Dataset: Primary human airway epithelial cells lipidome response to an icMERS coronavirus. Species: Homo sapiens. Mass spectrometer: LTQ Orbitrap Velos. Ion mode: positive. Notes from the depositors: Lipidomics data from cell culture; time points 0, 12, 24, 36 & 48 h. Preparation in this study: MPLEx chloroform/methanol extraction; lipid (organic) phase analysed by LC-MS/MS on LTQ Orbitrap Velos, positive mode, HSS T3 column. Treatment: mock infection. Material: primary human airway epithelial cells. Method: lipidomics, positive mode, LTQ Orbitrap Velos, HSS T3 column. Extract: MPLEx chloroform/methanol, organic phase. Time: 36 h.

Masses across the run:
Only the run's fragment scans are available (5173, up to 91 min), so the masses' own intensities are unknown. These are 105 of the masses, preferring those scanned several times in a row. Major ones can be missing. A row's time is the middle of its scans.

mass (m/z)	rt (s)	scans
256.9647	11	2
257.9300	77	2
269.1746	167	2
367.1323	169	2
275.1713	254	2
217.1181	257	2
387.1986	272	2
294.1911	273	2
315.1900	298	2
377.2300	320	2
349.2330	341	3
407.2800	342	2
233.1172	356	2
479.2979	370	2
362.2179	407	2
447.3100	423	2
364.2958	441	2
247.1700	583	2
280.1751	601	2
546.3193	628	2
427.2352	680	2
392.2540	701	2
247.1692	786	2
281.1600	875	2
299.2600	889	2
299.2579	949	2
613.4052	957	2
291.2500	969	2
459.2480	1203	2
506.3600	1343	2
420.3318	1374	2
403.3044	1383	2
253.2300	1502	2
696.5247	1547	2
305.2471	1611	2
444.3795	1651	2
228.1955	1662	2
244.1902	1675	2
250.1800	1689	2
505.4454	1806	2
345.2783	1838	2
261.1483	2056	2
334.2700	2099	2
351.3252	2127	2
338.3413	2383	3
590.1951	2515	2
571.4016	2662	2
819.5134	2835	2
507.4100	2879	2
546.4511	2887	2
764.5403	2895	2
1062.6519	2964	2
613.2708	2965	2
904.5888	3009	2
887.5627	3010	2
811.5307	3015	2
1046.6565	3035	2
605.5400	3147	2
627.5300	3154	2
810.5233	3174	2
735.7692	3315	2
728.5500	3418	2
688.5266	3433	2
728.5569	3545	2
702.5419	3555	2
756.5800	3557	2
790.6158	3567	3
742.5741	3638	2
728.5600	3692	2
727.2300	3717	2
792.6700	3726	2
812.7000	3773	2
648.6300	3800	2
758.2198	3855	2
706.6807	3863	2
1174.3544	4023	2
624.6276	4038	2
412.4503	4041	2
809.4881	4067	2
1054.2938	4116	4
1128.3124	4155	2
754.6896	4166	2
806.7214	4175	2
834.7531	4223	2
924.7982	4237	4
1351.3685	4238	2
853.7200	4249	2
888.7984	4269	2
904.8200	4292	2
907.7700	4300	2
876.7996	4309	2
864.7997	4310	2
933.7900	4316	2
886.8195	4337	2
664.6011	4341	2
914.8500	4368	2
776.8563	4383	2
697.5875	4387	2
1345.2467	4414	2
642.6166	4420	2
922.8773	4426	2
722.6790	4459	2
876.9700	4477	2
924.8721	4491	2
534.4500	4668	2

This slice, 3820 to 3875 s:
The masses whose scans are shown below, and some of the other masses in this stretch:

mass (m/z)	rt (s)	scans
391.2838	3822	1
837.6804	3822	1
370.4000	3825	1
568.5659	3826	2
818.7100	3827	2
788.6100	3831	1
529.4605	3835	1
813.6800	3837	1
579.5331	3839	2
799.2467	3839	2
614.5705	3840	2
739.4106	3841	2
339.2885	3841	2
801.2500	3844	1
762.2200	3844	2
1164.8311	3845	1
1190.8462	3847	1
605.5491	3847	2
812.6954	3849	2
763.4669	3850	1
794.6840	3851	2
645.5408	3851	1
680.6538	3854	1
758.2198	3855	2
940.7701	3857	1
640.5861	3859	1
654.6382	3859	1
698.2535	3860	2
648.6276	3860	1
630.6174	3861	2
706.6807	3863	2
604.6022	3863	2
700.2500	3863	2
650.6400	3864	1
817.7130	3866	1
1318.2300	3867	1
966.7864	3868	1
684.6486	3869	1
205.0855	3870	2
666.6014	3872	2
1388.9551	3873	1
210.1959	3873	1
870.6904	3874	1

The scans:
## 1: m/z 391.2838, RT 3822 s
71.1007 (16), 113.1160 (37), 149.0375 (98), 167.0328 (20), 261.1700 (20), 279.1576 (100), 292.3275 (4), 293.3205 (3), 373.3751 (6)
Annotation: C24H39O4+; most likely C24H38O4 as [M+H]+. No structure assigned. (p = 0.92). Likely class: Benzene and substituted derivatives.
Peaks: m/z 279.1576 C16H23O4+ (loss of C8H16); m/z 167.0328 C8H7O4+

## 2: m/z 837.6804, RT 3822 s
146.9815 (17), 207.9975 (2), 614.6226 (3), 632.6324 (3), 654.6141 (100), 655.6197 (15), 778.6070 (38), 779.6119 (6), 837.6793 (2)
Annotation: C47H95N2NaO6P+; most likely C47H95N2O6P as [M+Na]+. No structure assigned. (p = 0.99). Likely class: Sphingolipids.
Peaks: m/z 837.6793 precursor; m/z 778.6070 C44H86NNaO6P+ (loss of C3H9N); m/z 146.9815 C2H5NaO4P+

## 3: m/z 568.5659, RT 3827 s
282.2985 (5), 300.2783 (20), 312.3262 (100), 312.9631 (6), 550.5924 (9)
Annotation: The ion is C36H74NO3+. (p = 0.95).
Peaks: m/z 312.3262 C20H42NO+

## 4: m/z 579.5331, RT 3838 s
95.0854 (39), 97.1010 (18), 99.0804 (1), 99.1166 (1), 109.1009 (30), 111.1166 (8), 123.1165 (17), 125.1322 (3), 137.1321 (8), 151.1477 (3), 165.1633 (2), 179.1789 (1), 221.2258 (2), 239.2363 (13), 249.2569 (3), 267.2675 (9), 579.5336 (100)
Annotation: The ion is C37H71O4+. (p = 1.00). Likely class: Glycerolipids.
Peaks: m/z 579.5336 precursor; m/z 267.2675 C18H35O+; m/z 249.2569 C18H33+; m/z 239.2363 C16H31O+; m/z 221.2258 C16H29+; m/z 165.1633 C12H21+; m/z 151.1477 C11H19+; m/z 137.1321 C10H17+; m/z 125.1322 C9H17+; m/z 123.1165 C9H15+; m/z 111.1166 C8H15+; m/z 109.1009 C8H13+; m/z 97.1010 C7H13+; m/z 95.0854 C7H11+

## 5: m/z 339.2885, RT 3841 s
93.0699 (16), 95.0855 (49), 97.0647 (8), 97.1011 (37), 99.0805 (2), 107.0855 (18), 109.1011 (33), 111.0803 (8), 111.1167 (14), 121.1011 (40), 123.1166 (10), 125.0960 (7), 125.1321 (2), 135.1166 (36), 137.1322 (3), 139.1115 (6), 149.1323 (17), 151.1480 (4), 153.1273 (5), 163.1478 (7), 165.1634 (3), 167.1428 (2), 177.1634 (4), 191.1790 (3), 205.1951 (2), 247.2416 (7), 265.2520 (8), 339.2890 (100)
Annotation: The ion is C21H39O3+. (p = 1.00).
Peaks: m/z 339.2890 precursor; m/z 265.2520 C18H33O+ (loss of C3H6O2); m/z 247.2416 C18H31+ (loss of C3H8O3); m/z 191.1790 C14H23+ (loss of C7H16O3); m/z 177.1634 C13H21+ (loss of C8H18O3); m/z 167.1428 C11H19O+ (loss of C10H20O2); m/z 165.1634 C12H21+ (loss of C9H18O3); m/z 163.1478 C12H19+ (loss of C9H20O3); m/z 153.1273 C10H17O+ (loss of C11H22O2); m/z 151.1480 C11H19+ (loss of C10H20O3); m/z 149.1323 C11H17+ (loss of C10H22O3); m/z 139.1115 C9H15O+; m/z 137.1322 C10H17+; m/z 135.1166 C10H15+; m/z 125.0960 C8H13O+; m/z 123.1166 C9H15+; m/z 121.1011 C9H13+; m/z 111.1167 C8H15+; m/z 111.0803 C7H11O+; m/z 109.1011 C8H13+; m/z 107.0855 C8H11+; m/z 99.0805 C6H11O+; m/z 97.1011 C7H13+; m/z 97.0647 C6H9O+; m/z 95.0855 C7H11+; m/z 93.0699 C7H9+

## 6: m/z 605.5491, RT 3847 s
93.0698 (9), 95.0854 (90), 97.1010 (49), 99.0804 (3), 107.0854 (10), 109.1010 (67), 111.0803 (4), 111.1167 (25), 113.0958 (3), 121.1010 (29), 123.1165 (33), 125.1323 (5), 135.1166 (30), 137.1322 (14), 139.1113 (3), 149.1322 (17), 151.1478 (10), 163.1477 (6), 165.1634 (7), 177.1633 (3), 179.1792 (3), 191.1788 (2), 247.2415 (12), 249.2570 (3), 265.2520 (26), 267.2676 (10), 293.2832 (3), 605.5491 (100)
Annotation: The ion is C39H73O4+. (p = 0.96). Likely class: Glycerolipids.
Peaks: m/z 605.5491 precursor; m/z 267.2676 C18H35O+; m/z 265.2520 C18H33O+; m/z 247.2415 C18H31+; m/z 165.1634 C12H21+; m/z 163.1477 C12H19+; m/z 151.1478 C11H19+; m/z 149.1322 C11H17+; m/z 137.1322 C10H17+; m/z 135.1166 C10H15+; m/z 125.1323 C9H17+; m/z 123.1165 C9H15+; m/z 121.1010 C9H13+; m/z 111.1167 C8H15+; m/z 109.1010 C8H13+; m/z 107.0854 C8H11+; m/z 97.1010 C7H13+; m/z 95.0854 C7H11+; m/z 93.0698 C7H9+

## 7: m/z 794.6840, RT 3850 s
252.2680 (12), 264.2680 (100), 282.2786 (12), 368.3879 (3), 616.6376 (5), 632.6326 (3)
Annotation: C48H92NO7+; most likely C48H93NO8 as [M+H-H2O]+. No structure assigned. (p = 0.99). Likely class: Sphingolipids.
Peaks: m/z 616.6376 C42H82NO+ (loss of C6H10O6); m/z 282.2786 C18H36NO+; m/z 264.2680 C18H34N+; m/z 252.2680 C17H34N+

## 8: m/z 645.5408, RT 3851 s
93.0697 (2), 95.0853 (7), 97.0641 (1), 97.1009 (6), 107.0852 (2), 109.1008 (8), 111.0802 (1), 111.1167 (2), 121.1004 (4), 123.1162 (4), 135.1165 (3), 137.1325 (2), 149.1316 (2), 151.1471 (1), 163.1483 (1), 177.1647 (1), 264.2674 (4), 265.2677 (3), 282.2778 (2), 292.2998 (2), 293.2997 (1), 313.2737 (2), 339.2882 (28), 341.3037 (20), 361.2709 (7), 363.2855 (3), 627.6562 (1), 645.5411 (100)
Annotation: C39H74NaO5+; most likely C39H74O5 as [M+Na]+. No structure assigned. (p = 0.94). Likely class: Glycerolipids.
Peaks: m/z 645.5411 precursor; m/z 363.2855 C21H40NaO3+; m/z 361.2709 C21H38NaO3+; m/z 341.3037 C21H41O3+; m/z 339.2882 C21H39O3+; m/z 313.2737 C19H37O3+; m/z 163.1483 C12H19+; m/z 149.1316 C11H17+; m/z 137.1325 C10H17+; m/z 135.1165 C10H15+; m/z 123.1162 C9H15+; m/z 121.1004 C9H13+; m/z 111.1167 C8H15+; m/z 109.1008 C8H13+; m/z 107.0852 C8H11+; m/z 97.1009 C7H13+; m/z 95.0853 C7H11+; m/z 93.0697 C7H9+

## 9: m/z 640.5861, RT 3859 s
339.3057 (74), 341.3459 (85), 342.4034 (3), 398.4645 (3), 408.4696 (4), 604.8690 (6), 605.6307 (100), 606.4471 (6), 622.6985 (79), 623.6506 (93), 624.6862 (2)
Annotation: The ion is C39H78NO5+. Much of the strong signal is not assigned to this ion.

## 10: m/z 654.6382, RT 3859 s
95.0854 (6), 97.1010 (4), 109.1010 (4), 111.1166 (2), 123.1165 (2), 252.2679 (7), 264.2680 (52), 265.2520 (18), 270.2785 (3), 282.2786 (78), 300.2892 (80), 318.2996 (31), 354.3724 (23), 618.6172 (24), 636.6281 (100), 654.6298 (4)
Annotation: Probably Cer 41:0;O3, C41H83NO4, as [M+H]+. (p = 0.78).
Peaks: m/z 636.6281 C41H82NO3+ (loss of H2O); m/z 618.6172 C41H80NO2+ (loss of 2 H2O); m/z 354.3724 C23H48NO+; m/z 318.2996 C18H40NO3+; m/z 300.2892 C18H38NO2+; m/z 282.2786 C18H36NO+; m/z 265.2520 C18H33O+; m/z 264.2680 C18H34N+; m/z 252.2679 C17H34N+; m/z 95.0854 C7H11+

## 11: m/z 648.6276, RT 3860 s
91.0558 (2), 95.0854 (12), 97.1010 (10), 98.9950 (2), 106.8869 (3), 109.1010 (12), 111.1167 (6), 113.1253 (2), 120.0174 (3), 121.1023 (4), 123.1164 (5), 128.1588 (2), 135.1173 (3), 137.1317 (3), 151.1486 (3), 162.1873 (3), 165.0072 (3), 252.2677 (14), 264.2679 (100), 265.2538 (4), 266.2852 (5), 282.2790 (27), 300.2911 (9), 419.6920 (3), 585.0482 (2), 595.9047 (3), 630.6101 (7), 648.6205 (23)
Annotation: The fragments point to ceramide: Cer 18:1;O2/24:1, C42H81NO3, [M+H]+.
Peaks: m/z 648.6205 precursor; m/z 282.2790 C18H36NO+; m/z 264.2679 C18H34N+; m/z 252.2677 C17H34N+; m/z 123.1164 C9H15+; m/z 111.1167 C8H15+; m/z 109.1010 C8H13+; m/z 97.1010 C7H13+; m/z 95.0854 C7H11+

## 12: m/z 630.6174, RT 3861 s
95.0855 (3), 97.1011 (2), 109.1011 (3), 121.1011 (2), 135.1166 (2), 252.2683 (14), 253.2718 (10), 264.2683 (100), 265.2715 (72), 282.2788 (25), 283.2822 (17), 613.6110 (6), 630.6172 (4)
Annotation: Comes out with scan 11, and the two masses fit one molecule, C42H81NO3, as [M+H]+ there and [M+H-H2O]+ here. The fragments point to ceramide: Cer 18:1;O2/24:1, C42H81NO3, [M+H-H2O]+.
Peaks: m/z 630.6172 precursor; m/z 282.2788 C18H36NO+; m/z 264.2683 C18H34N+; m/z 252.2683 C17H34N+

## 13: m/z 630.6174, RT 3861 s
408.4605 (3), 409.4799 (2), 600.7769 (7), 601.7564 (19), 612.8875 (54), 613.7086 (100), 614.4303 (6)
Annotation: Appears at about the same time as scan 11, and together they fit one molecule, C42H81NO3, as [M+H]+ there and [M+H-H2O]+ here. So this ion is probably C42H80NO2+.

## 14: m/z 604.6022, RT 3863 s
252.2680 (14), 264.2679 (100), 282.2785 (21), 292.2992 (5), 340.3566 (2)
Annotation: Level 3: Cer 18:1;O2/22:0 | C40H79NO3 | [M+H-H2O]+.
Peaks: m/z 292.2992 C20H38N+; m/z 282.2785 C18H36NO+; m/z 264.2679 C18H34N+; m/z 252.2680 C17H34N+

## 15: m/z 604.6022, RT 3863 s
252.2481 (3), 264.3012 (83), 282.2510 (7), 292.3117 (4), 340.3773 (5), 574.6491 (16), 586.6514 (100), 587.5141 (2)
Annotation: The ion is C40H78NO2+. A better scan would help confirm this. Much of the strong signal is not assigned to this ion.

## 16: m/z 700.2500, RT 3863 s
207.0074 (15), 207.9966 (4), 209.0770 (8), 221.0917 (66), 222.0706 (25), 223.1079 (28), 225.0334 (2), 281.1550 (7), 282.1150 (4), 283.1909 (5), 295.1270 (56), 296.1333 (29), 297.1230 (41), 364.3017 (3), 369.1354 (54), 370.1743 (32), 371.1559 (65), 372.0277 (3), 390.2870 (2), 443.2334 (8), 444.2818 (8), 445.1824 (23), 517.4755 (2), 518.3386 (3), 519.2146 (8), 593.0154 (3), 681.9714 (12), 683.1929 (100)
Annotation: Likely siloxane background ion. A better scan would help confirm this. (p = 0.93)

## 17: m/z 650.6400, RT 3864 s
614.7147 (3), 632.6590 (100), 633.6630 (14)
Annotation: Likely inorganic or metal-containing ion. (p = 0.65)

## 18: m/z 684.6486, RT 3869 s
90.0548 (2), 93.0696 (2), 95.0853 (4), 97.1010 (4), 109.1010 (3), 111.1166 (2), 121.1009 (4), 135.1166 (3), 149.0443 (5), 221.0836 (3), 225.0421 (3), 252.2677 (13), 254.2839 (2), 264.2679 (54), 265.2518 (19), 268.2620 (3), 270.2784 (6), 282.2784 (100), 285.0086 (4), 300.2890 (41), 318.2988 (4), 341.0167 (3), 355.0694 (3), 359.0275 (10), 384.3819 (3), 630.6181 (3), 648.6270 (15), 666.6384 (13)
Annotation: The ion is C42H86NO5+. (p = 1.00).
Peaks: m/z 666.6384 C42H84NO4+ (loss of H2O); m/z 648.6270 C42H82NO3+ (loss of 2 H2O); m/z 300.2890 C18H38NO2+; m/z 282.2784 C18H36NO+; m/z 270.2784 C17H36NO+; m/z 265.2518 C18H33O+; m/z 264.2679 C18H34N+; m/z 252.2677 C17H34N+; m/z 149.0443 C5H9O5+; m/z 95.0853 C7H11+

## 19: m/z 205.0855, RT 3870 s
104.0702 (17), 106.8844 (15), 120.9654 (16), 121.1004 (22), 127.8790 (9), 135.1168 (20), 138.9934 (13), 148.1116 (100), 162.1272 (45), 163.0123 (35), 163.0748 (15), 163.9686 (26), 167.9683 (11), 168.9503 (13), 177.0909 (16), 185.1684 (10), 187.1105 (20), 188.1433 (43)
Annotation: Best ion formula, uncertain: C12H13O3+. The call may need more than this one scan.

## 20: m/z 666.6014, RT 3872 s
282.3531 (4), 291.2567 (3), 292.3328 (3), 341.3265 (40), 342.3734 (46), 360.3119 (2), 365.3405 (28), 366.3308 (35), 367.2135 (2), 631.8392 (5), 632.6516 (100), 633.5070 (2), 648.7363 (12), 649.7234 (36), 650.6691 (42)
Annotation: The ion is C41H80NO5+. A better scan would help confirm this. Much of the strong signal is not assigned to this ion.

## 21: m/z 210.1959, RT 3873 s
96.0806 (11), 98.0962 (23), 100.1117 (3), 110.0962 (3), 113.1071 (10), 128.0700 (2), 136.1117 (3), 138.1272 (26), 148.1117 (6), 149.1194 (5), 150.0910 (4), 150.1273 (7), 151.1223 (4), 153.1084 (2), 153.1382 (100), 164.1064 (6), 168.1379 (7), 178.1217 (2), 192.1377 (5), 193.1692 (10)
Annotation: C12H24N3+; most likely C12H23N3 as [M+H]+. No structure assigned. (p = 0.85).
Peaks: m/z 193.1692 C12H21N2+ (loss of NH3); m/z 153.1382 C9H17N2+ (loss of C3H7N); m/z 150.1273 C10H16N+ (loss of C2H8N2); m/z 138.1272 C9H16N+ (loss of C3H8N2); m/z 113.1071 C6H13N2+ (loss of C6H11N); m/z 98.0962 C6H12N+ (loss of C6H12N2); m/z 96.0806 C6H10N+ (loss of C6H14N2)

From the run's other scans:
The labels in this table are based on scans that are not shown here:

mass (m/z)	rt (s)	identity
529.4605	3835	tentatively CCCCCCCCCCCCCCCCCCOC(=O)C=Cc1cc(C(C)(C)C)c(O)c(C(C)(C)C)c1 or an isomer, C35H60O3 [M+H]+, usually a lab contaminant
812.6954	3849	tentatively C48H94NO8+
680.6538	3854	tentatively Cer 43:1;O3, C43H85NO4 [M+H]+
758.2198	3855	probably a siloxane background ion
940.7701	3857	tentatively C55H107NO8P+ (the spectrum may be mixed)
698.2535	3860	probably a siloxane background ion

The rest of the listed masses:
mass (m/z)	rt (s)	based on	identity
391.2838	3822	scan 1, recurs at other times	probably C24H38O4 [M+H]+ (perhaps background, or a peak's tail)
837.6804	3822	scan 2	probably C47H95N2O6P [M+Na]+
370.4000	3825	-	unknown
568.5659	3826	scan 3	C36H74NO3+
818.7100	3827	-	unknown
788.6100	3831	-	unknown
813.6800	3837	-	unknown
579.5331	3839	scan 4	C37H71O4+
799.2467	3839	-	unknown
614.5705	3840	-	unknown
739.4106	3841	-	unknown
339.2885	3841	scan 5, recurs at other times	C21H39O3+ (perhaps background, or a peak's tail)
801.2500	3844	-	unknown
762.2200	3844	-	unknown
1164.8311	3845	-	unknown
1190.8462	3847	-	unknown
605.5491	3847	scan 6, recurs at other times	C39H73O4+ (perhaps background, or a peak's tail)
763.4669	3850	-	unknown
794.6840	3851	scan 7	probably C48H93NO8 [M+H-H2O]+
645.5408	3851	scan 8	probably C39H74O5 [M+Na]+
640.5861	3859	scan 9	probably C39H78NO5+ (the spectrum may be mixed)
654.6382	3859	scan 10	likely Cer 41:0;O3, C41H83NO4 [M+H]+
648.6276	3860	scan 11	Cer 18:1;O2/24:1, C42H81NO3 [M+H]+
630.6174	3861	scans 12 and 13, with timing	probably [M+H-H2O]+ of the molecule that gives 648.6276 (Cer 18:1;O2/24:1)
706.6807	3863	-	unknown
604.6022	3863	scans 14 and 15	Cer 18:1;O2/22:0, C40H79NO3 [M+H-H2O]+
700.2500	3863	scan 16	probably a siloxane background ion
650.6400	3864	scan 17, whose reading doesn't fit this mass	unknown
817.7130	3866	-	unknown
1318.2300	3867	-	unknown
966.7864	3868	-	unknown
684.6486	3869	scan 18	C42H86NO5+
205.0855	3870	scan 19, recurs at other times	tentatively C12H13O3+ (perhaps background, or a peak's tail)
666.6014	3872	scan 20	probably C41H80NO5+ (the spectrum may be mixed)
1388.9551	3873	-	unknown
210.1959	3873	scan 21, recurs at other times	probably C12H23N3 [M+H]+ (perhaps background, or a peak's tail)
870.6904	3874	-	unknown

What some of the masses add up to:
- At 3860 s, 2 masses probably come from one molecule, Cer 18:1;O2/24:1 (C42H81NO3): 648.6276 [M+H]+ and 630.6174 [M+H-H2O]+.